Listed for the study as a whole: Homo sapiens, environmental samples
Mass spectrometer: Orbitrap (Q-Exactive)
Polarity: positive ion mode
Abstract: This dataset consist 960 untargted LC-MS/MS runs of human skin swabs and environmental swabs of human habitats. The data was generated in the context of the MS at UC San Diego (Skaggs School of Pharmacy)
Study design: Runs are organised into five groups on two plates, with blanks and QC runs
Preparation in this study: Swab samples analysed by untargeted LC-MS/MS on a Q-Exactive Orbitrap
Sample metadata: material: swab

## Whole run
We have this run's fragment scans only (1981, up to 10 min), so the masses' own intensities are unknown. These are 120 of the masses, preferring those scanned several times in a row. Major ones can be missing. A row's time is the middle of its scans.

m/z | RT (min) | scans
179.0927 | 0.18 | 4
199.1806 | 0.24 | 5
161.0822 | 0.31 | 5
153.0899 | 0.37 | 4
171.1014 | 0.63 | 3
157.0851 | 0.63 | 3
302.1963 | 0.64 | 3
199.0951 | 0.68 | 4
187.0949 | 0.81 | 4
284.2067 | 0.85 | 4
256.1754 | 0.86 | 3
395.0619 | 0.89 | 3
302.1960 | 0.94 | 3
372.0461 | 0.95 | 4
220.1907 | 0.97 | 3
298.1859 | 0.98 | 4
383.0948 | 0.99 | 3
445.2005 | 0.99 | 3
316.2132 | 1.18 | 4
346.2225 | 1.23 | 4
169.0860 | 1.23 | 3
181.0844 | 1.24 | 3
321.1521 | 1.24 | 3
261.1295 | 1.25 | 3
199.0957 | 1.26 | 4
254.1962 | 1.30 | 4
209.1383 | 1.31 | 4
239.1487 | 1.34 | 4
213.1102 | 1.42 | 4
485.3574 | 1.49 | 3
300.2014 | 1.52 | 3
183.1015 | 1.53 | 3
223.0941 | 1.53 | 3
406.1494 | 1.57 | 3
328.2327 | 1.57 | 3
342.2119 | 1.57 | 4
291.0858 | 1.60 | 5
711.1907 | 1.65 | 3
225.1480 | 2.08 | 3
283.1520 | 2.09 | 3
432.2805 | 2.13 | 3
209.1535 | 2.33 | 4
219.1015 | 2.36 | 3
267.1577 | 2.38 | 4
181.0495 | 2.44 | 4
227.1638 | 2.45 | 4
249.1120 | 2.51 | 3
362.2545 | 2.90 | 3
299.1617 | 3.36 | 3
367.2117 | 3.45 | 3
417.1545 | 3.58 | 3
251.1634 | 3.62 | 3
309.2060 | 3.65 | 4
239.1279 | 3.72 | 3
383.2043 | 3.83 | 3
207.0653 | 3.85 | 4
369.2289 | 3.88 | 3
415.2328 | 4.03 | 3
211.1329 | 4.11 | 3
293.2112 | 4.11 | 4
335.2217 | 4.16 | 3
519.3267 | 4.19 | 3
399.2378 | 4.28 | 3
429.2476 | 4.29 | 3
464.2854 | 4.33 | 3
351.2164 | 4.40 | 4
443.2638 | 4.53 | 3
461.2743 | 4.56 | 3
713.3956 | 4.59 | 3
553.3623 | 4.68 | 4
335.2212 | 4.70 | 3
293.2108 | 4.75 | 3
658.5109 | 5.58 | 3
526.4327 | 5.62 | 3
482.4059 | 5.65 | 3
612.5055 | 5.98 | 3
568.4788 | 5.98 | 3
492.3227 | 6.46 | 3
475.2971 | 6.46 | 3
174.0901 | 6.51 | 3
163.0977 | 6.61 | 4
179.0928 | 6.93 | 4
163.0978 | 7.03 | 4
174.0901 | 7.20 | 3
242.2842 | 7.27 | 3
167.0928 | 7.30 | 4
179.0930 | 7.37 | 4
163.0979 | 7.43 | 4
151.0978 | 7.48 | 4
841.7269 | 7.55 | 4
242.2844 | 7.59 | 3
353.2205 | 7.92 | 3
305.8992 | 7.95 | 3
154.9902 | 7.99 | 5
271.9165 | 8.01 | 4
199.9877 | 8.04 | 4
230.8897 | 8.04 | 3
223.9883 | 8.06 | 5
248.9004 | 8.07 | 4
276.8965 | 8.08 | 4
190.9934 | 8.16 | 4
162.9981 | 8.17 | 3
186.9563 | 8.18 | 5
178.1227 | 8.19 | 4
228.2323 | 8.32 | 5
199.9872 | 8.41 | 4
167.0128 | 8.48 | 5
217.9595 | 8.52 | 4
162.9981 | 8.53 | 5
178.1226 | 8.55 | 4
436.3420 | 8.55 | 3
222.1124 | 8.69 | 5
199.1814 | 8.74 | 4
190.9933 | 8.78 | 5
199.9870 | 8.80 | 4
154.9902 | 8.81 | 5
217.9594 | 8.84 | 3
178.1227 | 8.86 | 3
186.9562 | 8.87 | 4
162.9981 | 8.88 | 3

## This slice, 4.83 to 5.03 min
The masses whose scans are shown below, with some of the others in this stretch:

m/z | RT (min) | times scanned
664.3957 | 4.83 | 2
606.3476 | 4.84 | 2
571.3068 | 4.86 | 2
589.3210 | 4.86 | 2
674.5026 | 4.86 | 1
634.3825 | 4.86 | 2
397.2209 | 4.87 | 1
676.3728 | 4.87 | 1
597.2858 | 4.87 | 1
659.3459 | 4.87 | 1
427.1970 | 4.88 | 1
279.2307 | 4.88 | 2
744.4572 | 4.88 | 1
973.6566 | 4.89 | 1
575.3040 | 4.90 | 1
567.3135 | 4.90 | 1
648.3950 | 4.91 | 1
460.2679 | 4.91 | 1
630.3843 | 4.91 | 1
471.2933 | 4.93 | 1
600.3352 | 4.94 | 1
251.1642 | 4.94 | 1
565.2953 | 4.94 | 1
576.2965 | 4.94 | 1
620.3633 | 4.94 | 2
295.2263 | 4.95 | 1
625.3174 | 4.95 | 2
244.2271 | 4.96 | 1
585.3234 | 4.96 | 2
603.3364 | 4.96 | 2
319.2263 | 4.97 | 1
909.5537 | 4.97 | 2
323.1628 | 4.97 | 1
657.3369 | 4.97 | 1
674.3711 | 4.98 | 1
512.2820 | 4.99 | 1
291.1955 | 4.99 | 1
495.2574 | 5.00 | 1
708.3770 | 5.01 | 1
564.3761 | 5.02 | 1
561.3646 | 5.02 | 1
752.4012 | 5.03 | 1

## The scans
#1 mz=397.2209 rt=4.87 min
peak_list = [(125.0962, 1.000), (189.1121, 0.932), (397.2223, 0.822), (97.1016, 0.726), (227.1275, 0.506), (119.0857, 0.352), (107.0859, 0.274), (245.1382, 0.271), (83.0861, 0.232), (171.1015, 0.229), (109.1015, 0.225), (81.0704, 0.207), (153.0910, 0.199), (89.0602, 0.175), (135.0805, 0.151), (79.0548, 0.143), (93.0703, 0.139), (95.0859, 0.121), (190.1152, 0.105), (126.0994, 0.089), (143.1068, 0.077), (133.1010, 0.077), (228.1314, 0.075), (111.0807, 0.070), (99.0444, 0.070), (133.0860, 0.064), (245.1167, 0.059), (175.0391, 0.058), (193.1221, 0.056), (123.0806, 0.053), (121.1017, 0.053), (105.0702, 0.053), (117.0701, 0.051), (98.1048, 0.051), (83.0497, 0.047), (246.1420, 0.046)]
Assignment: Ion formula probably C21H33O7+. This ion alone may not settle the call. Confidence 0.64.
Assigned peaks: 79.0548 C6H7+; 81.0704 C6H9+; 83.0497 C5H7O+; 83.0861 C6H11+; 89.0602 C4H9O2+; 93.0703 C7H9+; 95.0859 C7H11+; 97.1016 C7H13+; 99.0444 C5H7O2+; 105.0702 C8H9+; 107.0859 C8H11+; 109.1015 C8H13+; 111.0807 C7H11O+; 117.0701 C9H9+; 119.0857 C9H11+; 121.1017 C9H13+; 123.0806 C8H11O+; 125.0962 C8H13O+; 135.0805 C9H11O+; 143.1068 C8H15O2+; 153.0910 C9H13O2+; 171.1015 C9H15O3+; 175.0391 C10H7O3+; 189.1121 C9H17O4+; 193.1221 C12H17O2+; 227.1275 C12H19O4+; 245.1382 C12H21O5+; 397.2223 C21H33O7+ precursor

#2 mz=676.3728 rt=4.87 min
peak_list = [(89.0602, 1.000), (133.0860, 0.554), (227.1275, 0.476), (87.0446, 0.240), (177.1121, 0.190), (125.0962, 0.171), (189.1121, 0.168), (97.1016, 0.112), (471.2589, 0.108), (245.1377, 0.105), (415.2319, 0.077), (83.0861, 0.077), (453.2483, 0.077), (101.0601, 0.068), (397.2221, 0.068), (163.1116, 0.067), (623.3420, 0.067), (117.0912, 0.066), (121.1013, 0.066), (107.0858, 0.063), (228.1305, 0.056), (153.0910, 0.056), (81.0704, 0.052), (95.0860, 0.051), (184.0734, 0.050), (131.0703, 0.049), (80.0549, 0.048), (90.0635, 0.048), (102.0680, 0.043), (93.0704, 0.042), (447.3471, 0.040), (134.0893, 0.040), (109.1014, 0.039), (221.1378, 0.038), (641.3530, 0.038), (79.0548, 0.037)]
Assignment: Low-mass fragments fit 121.1013 C9H13+, 107.0858 C8H11+, 101.0601 C5H9O2+, 97.1016 C7H13+, 95.0860 C7H11+, 89.0602 C4H9O2+, 87.0446 C4H7O2+, 83.0861 C6H11+, 81.0704 C6H9+. Ranked ion formulas (unconfirmed): C33H58NO11S+, score 0.09. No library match.

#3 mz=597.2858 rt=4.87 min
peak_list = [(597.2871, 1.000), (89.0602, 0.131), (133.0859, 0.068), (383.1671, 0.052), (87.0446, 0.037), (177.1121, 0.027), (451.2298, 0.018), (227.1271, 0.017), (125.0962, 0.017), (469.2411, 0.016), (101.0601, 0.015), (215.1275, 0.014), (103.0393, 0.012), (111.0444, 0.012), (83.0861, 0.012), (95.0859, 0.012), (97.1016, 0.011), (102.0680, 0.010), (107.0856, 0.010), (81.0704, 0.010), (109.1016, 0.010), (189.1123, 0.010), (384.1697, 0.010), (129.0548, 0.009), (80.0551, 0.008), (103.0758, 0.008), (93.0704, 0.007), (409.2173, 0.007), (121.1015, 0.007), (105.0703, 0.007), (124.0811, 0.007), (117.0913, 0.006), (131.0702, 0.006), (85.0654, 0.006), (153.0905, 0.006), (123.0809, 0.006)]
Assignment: C28H46NaO12+; most likely C28H46O12 as [M+Na]+. No structure assigned. This ion alone may not settle the call. Confidence 0.83.
Assigned peaks: 81.0704 C6H9+; 83.0861 C6H11+; 85.0654 C5H9O+; 87.0446 C4H7O2+; 89.0602 C4H9O2+; 93.0704 C7H9+; 95.0859 C7H11+; 97.1016 C7H13+; 101.0601 C5H9O2+; 103.0393 C4H7O3+; 103.0758 C5H11O2+; 105.0703 C8H9+; 107.0856 C8H11+; 109.1016 C8H13+; 111.0444 C6H7O2+; 117.0913 C6H13O2+; 121.1015 C9H13+; 123.0809 C8H11O+; 125.0962 C8H13O+; 129.0548 C6H9O3+; 131.0702 C6H11O3+; 153.0905 C9H13O2+; 189.1123 C9H17O4+; 215.1275 C11H19O4+; 383.1671 C17H28NaO8+; 451.2298 C22H36NaO8+; 469.2411 C22H38NaO9+; 597.2871 C28H46NaO12+ precursor

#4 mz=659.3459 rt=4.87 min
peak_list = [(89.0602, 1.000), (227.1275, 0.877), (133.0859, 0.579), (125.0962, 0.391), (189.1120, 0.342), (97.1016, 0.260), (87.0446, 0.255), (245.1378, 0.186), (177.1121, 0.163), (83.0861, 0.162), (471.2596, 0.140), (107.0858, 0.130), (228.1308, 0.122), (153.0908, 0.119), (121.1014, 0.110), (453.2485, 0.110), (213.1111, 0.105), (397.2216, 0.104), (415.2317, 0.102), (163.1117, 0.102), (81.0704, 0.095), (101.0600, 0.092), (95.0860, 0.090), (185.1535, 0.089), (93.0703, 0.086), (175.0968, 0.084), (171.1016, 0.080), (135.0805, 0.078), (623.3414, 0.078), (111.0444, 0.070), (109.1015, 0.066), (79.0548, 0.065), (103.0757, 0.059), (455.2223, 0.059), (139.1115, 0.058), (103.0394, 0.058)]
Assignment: Low-mass fragments fit 121.1014 C9H13+, 111.0444 C6H7O2+, 109.1015 C8H13+, 107.0858 C8H11+, 103.0757 C5H11O2+, 103.0394 C4H7O3+, 101.0600 C5H9O2+, 97.1016 C7H13+, 95.0860 C7H11+, 93.0703 C7H9+, 89.0602 C4H9O2+, 87.0446 C4H7O2+, 83.0861 C6H11+, 81.0704 C6H9+, 79.0548 C6H7+. Ranked ion formulas (unconfirmed): C33H55O11S+, score 0.20. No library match.

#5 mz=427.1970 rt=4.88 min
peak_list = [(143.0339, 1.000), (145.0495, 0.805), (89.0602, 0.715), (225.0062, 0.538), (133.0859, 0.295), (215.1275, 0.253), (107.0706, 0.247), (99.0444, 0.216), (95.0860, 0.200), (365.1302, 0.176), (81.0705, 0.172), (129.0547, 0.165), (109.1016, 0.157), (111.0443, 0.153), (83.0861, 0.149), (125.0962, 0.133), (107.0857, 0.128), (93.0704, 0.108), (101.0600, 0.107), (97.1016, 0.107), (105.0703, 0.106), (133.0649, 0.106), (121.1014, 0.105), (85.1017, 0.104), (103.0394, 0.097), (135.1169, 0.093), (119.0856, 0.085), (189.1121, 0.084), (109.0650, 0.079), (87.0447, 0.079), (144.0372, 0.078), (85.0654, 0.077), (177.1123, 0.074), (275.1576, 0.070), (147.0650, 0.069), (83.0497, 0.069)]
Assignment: Ion formula probably C21H31O9+. The call may need more than this one scan. Confidence 0.55.
Assigned peaks: 81.0705 C6H9+; 83.0497 C5H7O+; 83.0861 C6H11+; 85.0654 C5H9O+; 85.1017 C6H13+; 87.0447 C4H7O2+; 89.0602 C4H9O2+; 93.0704 C7H9+; 95.0860 C7H11+; 97.1016 C7H13+; 99.0444 C5H7O2+; 101.0600 C5H9O2+; 103.0394 C4H7O3+; 105.0703 C8H9+; 107.0706 C4H11O3+; 107.0857 C8H11+; 109.0650 C7H9O+; 109.1016 C8H13+; 111.0443 C6H7O2+; 119.0856 C9H11+; 121.1014 C9H13+; 125.0962 C8H13O+; 129.0547 C6H9O3+; 133.0649 C9H9O+; 135.1169 C10H15+; 143.0339 C6H7O4+; 145.0495 C6H9O4+; 147.0650 C6H11O4+; 189.1121 C9H17O4+; 215.1275 C11H19O4+

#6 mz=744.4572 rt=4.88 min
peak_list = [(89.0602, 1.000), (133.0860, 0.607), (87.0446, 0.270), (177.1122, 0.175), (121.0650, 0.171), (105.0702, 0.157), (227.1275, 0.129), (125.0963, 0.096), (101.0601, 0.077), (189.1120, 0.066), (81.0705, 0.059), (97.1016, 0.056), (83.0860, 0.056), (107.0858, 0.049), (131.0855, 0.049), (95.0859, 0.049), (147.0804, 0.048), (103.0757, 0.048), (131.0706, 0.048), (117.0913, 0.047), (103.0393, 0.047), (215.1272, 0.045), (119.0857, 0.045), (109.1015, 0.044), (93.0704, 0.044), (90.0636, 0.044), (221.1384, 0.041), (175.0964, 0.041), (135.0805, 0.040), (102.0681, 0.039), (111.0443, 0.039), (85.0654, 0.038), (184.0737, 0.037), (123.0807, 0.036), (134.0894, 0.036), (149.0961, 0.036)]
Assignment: Ion formula probably C38H66NO13+. Confidence 0.59.
Assigned peaks: 81.0705 C6H9+; 83.0860 C6H11+; 87.0446 C4H7O2+; 89.0602 C4H9O2+; 93.0704 C7H9+; 95.0859 C7H11+; 97.1016 C7H13+; 101.0601 C5H9O2+; 103.0393 C4H7O3+; 103.0757 C5H11O2+; 105.0702 C8H9+; 107.0858 C8H11+; 109.1015 C8H13+; 117.0913 C6H13O2+; 119.0857 C9H11+; 121.0650 C8H9O+; 125.0963 C8H13O+; 131.0706 C6H11O3+; 131.0855 C10H11+; 135.0805 C9H11O+; 147.0804 C10H11O+; 175.0964 C8H15O4+; 189.1120 C9H17O4+; 215.1272 C11H19O4+; 221.1384 C10H21O5+; 227.1275 C12H19O4+

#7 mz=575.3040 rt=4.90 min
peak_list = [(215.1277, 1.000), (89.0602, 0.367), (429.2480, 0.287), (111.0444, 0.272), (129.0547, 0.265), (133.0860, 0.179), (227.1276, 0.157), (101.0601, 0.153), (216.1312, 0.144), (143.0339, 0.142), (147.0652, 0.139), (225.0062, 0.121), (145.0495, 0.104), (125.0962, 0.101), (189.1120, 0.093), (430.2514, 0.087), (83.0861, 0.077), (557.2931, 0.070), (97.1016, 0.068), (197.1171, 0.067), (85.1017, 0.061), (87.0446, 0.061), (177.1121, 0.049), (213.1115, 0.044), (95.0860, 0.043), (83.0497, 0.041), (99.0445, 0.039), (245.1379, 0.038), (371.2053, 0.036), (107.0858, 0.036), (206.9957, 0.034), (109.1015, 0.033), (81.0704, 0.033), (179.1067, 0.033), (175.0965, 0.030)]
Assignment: Comes out with scan 3, and together they fit one molecule, C28H46O12, as [M+Na]+ there and [M+H]+ here. The ion is then C28H47O12+.
Assigned peaks: 83.0497 C5H7O+; 83.0861 C6H11+; 85.1017 C6H13+; 87.0446 C4H7O2+; 89.0602 C4H9O2+; 95.0860 C7H11+; 97.1016 C7H13+; 101.0601 C5H9O2+; 111.0444 C6H7O2+; 125.0962 C8H13O+; 129.0547 C6H9O3+; 143.0339 C6H7O4+; 145.0495 C6H9O4+; 147.0652 C6H11O4+; 189.1120 C9H17O4+; 197.1171 C11H17O3+; 213.1115 C11H17O4+; 215.1277 C11H19O4+; 227.1276 C12H19O4+; 429.2480 C22H37O8+

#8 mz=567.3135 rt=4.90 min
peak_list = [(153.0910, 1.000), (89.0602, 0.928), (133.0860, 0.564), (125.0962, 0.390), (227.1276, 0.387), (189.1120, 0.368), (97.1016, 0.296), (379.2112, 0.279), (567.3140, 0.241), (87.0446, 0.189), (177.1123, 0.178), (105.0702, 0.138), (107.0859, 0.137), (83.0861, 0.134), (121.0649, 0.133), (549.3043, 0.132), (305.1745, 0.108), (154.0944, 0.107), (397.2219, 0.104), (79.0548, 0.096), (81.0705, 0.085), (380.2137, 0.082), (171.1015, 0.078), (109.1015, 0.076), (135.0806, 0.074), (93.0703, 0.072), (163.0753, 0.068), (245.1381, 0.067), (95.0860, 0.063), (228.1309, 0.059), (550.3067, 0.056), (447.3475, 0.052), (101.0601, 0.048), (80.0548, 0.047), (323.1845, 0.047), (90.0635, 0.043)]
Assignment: C28H48NaO10+; most likely C28H48O10 as [M+Na]+. No structure assigned. This ion alone may not settle the call. Confidence 0.75.
Assigned peaks: 79.0548 C6H7+; 81.0705 C6H9+; 83.0861 C6H11+; 87.0446 C4H7O2+; 89.0602 C4H9O2+; 93.0703 C7H9+; 95.0860 C7H11+; 97.1016 C7H13+; 101.0601 C5H9O2+; 105.0702 C8H9+; 107.0859 C8H11+; 109.1015 C8H13+; 121.0649 C8H9O+; 125.0962 C8H13O+; 135.0806 C9H11O+; 153.0910 C9H13O2+; 163.0753 C10H11O2+; 171.1015 C9H15O3+; 189.1120 C9H17O4+; 227.1276 C12H19O4+; 245.1381 C12H21O5+; 549.3043 C28H46NaO9+ (loss of H2O); 567.3140 C28H48NaO10+ precursor

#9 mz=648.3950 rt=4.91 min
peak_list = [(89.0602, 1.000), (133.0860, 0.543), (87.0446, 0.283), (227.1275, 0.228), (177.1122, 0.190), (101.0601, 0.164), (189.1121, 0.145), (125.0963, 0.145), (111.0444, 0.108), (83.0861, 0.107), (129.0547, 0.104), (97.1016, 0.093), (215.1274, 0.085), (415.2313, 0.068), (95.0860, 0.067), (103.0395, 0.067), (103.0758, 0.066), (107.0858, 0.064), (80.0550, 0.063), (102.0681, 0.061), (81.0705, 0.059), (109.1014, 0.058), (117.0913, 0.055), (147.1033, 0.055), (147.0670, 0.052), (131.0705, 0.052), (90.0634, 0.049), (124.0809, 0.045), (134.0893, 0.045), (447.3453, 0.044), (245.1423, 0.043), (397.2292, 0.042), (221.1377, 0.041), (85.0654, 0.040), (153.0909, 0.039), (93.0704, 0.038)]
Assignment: C32H58NO12+; most likely C32H54O12 as [M+NH4]+. No structure assigned. A better scan would help confirm this. Confidence 0.84.
Assigned peaks: 81.0705 C6H9+; 83.0861 C6H11+; 85.0654 C5H9O+; 87.0446 C4H7O2+; 89.0602 C4H9O2+; 95.0860 C7H11+; 97.1016 C7H13+; 101.0601 C5H9O2+; 103.0395 C4H7O3+; 103.0758 C5H11O2+; 107.0858 C8H11+; 109.1014 C8H13+; 111.0444 C6H7O2+; 117.0913 C6H13O2+; 125.0963 C8H13O+; 129.0547 C6H9O3+; 131.0705 C6H11O3+; 189.1121 C9H17O4+; 215.1274 C11H19O4+; 221.1377 C10H21O5+; 227.1275 C12H19O4+

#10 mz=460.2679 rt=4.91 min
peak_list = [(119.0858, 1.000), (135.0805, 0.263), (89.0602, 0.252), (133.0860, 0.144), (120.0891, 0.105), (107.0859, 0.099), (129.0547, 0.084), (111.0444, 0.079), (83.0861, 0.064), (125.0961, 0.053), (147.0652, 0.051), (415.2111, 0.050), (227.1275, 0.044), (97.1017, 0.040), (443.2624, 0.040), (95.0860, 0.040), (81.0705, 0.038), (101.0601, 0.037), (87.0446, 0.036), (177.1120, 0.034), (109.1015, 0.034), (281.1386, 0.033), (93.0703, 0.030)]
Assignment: Ion formula probably C25H35N5NaO2+. A better scan would help confirm this. Confidence 0.83.
Assigned peaks: 83.0861 C6H11+; 107.0859 C8H11+; 111.0444 C6H7O2+; 119.0858 C9H11+; 125.0961 C8H13O+; 135.0805 C9H11O+; 147.0652 C5H8N4Na+; 227.1275 C11H16N4Na+; 415.2111 C23H28N4NaO2+ (loss of C2H7N)

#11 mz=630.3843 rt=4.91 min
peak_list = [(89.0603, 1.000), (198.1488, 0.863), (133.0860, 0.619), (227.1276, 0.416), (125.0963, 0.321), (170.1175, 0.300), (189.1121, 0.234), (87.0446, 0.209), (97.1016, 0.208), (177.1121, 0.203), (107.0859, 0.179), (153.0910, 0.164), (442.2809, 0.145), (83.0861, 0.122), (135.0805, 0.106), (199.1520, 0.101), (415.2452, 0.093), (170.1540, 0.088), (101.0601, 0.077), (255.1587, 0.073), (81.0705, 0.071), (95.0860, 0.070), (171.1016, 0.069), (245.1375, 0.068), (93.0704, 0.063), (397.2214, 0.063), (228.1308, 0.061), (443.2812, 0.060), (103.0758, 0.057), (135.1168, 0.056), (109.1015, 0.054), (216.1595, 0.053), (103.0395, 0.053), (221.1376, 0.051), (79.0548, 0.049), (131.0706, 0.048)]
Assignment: Ion formula probably C32H56NO11+. This ion alone may not settle the call. Confidence 0.81.
Assigned peaks: 79.0548 C6H7+; 81.0705 C6H9+; 83.0861 C6H11+; 87.0446 C4H7O2+; 89.0603 C4H9O2+; 93.0704 C7H9+; 95.0860 C7H11+; 97.1016 C7H13+; 101.0601 C5H9O2+; 103.0395 C4H7O3+; 103.0758 C5H11O2+; 107.0859 C8H11+; 109.1015 C8H13+; 125.0963 C8H13O+; 131.0706 C6H11O3+; 135.0805 C9H11O+; 135.1168 C10H15+; 153.0910 C9H13O2+; 170.1175 C9H16NO2+; 170.1540 C10H20NO+; 171.1016 C9H15O3+; 189.1121 C9H17O4+; 198.1488 C11H20NO2+; 216.1595 C11H22NO3+; 227.1276 C12H19O4+; 255.1587 C14H23O4+; 397.2214 C21H33O7+; 442.2809 C23H40NO7+

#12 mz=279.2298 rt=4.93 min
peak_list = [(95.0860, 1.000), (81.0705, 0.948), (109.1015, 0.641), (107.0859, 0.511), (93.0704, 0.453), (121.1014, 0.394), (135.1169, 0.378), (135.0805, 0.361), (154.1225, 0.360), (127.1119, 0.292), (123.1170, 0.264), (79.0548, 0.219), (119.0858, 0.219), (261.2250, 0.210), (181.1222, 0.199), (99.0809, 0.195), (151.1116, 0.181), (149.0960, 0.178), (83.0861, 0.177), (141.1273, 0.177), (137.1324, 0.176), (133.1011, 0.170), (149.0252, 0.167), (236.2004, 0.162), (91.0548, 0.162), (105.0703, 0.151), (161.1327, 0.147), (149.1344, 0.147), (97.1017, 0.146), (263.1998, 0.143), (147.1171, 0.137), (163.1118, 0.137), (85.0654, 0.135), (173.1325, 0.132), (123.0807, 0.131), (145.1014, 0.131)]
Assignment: Low-mass fragments fit 137.1324 C10H17+, 99.0809 C6H11O+, 97.1017 C7H13+, 85.0654 C5H9O+, 83.0861 C6H11+, 79.0548 C6H7+. No confident formula. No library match.

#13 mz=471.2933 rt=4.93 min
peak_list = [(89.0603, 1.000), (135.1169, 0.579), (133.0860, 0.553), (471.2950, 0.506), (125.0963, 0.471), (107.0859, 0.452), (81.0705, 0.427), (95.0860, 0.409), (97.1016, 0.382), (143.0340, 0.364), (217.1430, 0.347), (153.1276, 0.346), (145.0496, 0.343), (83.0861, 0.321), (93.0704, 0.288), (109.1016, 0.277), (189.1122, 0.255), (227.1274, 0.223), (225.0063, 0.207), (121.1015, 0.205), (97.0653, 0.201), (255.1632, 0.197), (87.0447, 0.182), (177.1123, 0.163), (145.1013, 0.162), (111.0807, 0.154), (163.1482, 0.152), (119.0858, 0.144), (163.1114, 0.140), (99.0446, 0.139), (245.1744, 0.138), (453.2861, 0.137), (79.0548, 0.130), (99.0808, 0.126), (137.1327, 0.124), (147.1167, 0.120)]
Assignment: Ranked ion formulas (unconfirmed): C25H43O8+, score 0.60; C20H43N2O10+, score 0.13; C23H44NaO8+, score 0.11. Assuming C25H43O8+: fragment formulas: 453.2861 C25H41O7+, 245.1744 C13H25O4+, 227.1274 C12H19O4+, 217.1430 C11H21O4+, 189.1122 C9H17O4+, 163.1482 C12H19+, 163.1114 C11H15O+, 153.1276 C10H17O+, 147.1167 C11H15+, 145.1013 C11H13+, 145.0496 C6H9O4+, 143.0340 C6H7O4+, 137.1327 C10H17+, 135.1169 C10H15+, 125.0963 C8H13O+, 121.1015 C9H13+, 119.0858 C9H11+, 111.0807 C7H11O+, 109.1016 C8H13+, 107.0859 C8H11+, 99.0808 C6H11O+, 99.0446 C5H7O2+, 97.1016 C7H13+, 97.0653 C6H9O+, 95.0860 C7H11+, 93.0704 C7H9+, 89.0603 C4H9O2+, 87.0447 C4H7O2+, 83.0861 C6H11+, 81.0705 C6H9+, 79.0548 C6H7+. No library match.

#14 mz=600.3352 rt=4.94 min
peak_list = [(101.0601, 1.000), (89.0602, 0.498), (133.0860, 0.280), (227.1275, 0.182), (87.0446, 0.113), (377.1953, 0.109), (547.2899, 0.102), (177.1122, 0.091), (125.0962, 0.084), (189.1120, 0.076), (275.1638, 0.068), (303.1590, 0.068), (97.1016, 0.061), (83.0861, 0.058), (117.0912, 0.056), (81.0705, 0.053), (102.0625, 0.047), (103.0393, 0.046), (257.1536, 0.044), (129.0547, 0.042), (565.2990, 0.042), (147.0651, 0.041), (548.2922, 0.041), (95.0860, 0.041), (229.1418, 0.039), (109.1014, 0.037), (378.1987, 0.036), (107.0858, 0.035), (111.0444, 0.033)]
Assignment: Low-mass fragments fit 101.0601 C5H9O2+, 97.1016 C7H13+, 89.0602 C4H9O2+, 87.0446 C4H7O2+, 83.0861 C6H11+, 81.0705 C6H9+. Ranked ion formulas (unconfirmed): C30H50NO11+, score 0.15. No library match.

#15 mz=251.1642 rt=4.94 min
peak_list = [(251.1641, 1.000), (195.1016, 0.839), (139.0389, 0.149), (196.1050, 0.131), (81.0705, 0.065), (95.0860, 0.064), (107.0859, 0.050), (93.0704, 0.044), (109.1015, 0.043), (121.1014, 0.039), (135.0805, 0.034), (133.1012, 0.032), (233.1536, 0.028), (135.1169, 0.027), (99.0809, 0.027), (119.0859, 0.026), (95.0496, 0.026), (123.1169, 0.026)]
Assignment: The ion is C15H23O3+. A better scan would help confirm this. Confidence 0.96.
Assigned peaks: 81.0705 C6H9+; 93.0704 C7H9+; 95.0860 C7H11+; 107.0859 C8H11+; 109.1015 C8H13+; 121.1014 C9H13+; 139.0389 C7H7O3+; 195.1016 C11H15O3+ (loss of C4H8); 251.1641 C15H23O3+ precursor

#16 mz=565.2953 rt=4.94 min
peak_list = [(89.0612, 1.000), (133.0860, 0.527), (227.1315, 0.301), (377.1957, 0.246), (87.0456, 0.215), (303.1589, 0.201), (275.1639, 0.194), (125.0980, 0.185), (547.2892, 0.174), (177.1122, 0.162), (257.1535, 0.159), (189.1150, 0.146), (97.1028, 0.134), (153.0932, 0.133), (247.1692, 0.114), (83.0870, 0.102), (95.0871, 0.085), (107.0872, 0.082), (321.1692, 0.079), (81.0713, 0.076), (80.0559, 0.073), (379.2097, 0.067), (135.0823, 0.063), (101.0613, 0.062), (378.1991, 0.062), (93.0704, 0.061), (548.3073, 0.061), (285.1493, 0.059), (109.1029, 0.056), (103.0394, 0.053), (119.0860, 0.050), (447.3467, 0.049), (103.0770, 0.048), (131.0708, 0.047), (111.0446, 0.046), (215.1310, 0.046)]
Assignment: Low-mass fragments fit 103.0394 C4H7O3+, 93.0704 C7H9+. No confident formula. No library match.

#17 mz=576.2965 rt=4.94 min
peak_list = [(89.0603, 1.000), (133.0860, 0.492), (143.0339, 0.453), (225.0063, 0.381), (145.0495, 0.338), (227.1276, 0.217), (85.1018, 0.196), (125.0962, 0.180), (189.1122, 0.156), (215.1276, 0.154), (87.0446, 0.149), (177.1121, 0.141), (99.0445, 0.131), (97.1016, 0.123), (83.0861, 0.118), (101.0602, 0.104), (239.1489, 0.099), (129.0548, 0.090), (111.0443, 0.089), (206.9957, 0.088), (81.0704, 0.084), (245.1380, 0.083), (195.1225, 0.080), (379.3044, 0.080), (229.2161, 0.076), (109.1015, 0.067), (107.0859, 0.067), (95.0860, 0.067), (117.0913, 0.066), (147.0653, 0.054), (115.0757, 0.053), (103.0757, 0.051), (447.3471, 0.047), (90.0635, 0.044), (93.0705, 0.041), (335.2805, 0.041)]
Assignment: Low-mass fragments fit 115.0757 C6H11O2+, 111.0443 C6H7O2+, 109.1015 C8H13+, 107.0859 C8H11+, 103.0757 C5H11O2+, 101.0602 C5H9O2+, 99.0445 C5H7O2+, 97.1016 C7H13+, 95.0860 C7H11+, 89.0603 C4H9O2+, 87.0446 C4H7O2+, 85.1018 C6H13+, 83.0861 C6H11+, 81.0704 C6H9+. Ranked ion formulas (unconfirmed): C34H42NO7+, score 0.28. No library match.

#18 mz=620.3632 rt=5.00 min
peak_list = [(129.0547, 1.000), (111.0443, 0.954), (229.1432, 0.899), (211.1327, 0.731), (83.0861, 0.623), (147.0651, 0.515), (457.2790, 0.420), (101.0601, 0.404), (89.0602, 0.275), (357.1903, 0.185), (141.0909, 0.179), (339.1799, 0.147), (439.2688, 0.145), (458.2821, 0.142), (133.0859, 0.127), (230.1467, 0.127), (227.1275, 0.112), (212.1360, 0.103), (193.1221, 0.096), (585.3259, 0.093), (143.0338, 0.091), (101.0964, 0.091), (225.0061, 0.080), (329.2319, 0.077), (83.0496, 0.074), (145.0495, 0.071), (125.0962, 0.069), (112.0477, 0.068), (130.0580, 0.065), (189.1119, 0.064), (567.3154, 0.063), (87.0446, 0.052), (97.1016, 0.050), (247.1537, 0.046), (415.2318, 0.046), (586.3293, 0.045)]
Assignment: C30H54NO12+; most likely C30H50O12 as [M+NH4]+. No structure assigned. Confidence 0.83.
Ranked candidates for C30H50O12 [M+NH4]+: O=C(O)CCCCC(=O)OCCCCCCOC(=O)CCCCC(=O)OCCCCCCOC(=O)CCCCC(=O)O (in silico) (0.21); something else (0.79)
Assigned peaks: 83.0496 C5H7O+; 83.0861 C6H11+; 87.0446 C4H7O2+; 89.0602 C4H9O2+; 97.1016 C7H13+; 101.0601 C5H9O2+; 101.0964 C6H13O+; 111.0443 C6H7O2+; 125.0962 C8H13O+; 129.0547 C6H9O3+; 141.0909 C8H13O2+; 143.0338 C6H7O4+; 145.0495 C6H9O4+; 147.0651 C6H11O4+; 189.1119 C9H17O4+; 193.1221 C12H17O2+; 211.1327 C12H19O3+; 227.1275 C12H19O4+; 229.1432 C12H21O4+; 247.1537 C12H23O5+; 329.2319 C18H33O5+; 339.1799 C18H27O6+; 357.1903 C18H29O7+; 415.2318 C21H35O8+; 439.2688 C24H39O7+; 457.2790 C24H41O8+; 567.3154 C30H47O10+ (loss of 2 H2O + NH3); 585.3259 C30H49O11+ (loss of H2O + NH3)

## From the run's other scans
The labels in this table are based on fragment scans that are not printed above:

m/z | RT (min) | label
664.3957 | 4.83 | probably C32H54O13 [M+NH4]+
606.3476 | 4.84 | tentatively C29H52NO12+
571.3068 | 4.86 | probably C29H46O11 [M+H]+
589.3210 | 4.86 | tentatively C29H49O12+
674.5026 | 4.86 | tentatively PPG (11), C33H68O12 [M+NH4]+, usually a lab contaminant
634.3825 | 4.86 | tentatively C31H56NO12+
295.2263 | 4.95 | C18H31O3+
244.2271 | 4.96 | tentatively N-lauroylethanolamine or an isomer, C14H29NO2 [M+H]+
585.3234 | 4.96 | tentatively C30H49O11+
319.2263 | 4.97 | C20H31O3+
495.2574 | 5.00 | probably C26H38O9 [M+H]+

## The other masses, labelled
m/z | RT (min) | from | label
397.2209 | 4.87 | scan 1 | tentatively C21H33O7+
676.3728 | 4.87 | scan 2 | unlabelled
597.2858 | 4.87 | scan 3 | probably C28H46O12 [M+Na]+
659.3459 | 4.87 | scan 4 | unlabelled
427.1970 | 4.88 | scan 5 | tentatively C21H31O9+
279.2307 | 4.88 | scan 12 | unlabelled
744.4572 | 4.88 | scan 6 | tentatively C38H66NO13+
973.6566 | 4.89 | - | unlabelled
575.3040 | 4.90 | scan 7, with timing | probably [M+H]+ of the molecule that gives 597.2858 (C28H46O12)
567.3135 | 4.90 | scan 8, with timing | probably C28H48O10 [M+Na]+, though it may just be [M+H-2H2O]+ of the molecule that gives 620.3633 (C30H50O12)
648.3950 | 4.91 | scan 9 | probably C32H54O12 [M+NH4]+
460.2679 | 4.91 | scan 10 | tentatively C25H35N5NaO2+
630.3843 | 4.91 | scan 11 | tentatively C32H56NO11+
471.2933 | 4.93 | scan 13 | unlabelled
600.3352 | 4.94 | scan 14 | unlabelled
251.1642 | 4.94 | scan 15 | probably C15H23O3+
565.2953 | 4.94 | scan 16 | unlabelled
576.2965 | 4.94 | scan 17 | unlabelled
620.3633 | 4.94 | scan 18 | probably C30H50O12 [M+NH4]+
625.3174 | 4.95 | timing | probably [M+Na]+ of the molecule that gives 620.3633 (C30H50O12)
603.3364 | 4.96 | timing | probably [M+H]+ of the molecule that gives 620.3633 (C30H50O12)
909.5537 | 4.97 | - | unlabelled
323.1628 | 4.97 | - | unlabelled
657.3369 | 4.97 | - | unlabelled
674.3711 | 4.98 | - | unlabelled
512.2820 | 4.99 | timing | probably [M+NH4]+ of the molecule that gives 495.2574 (C26H38O9)
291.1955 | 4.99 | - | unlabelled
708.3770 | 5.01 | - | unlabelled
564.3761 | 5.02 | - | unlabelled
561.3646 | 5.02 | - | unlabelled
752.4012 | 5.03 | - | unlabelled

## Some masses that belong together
- At 4.87 min, 2 masses probably come from one molecule, C28H46O12: 597.2858 [M+Na]+ and 575.3040 [M+H]+.
- At 4.94 min, 3 masses probably come from one molecule, C30H50O12: 620.3633 [M+NH4]+, 603.3364 [M+H]+ and 625.3174 [M+Na]+.
- At 5.00 min, 2 masses probably come from one molecule, C26H38O9: 495.2574 [M+H]+ and 512.2820 [M+NH4]+.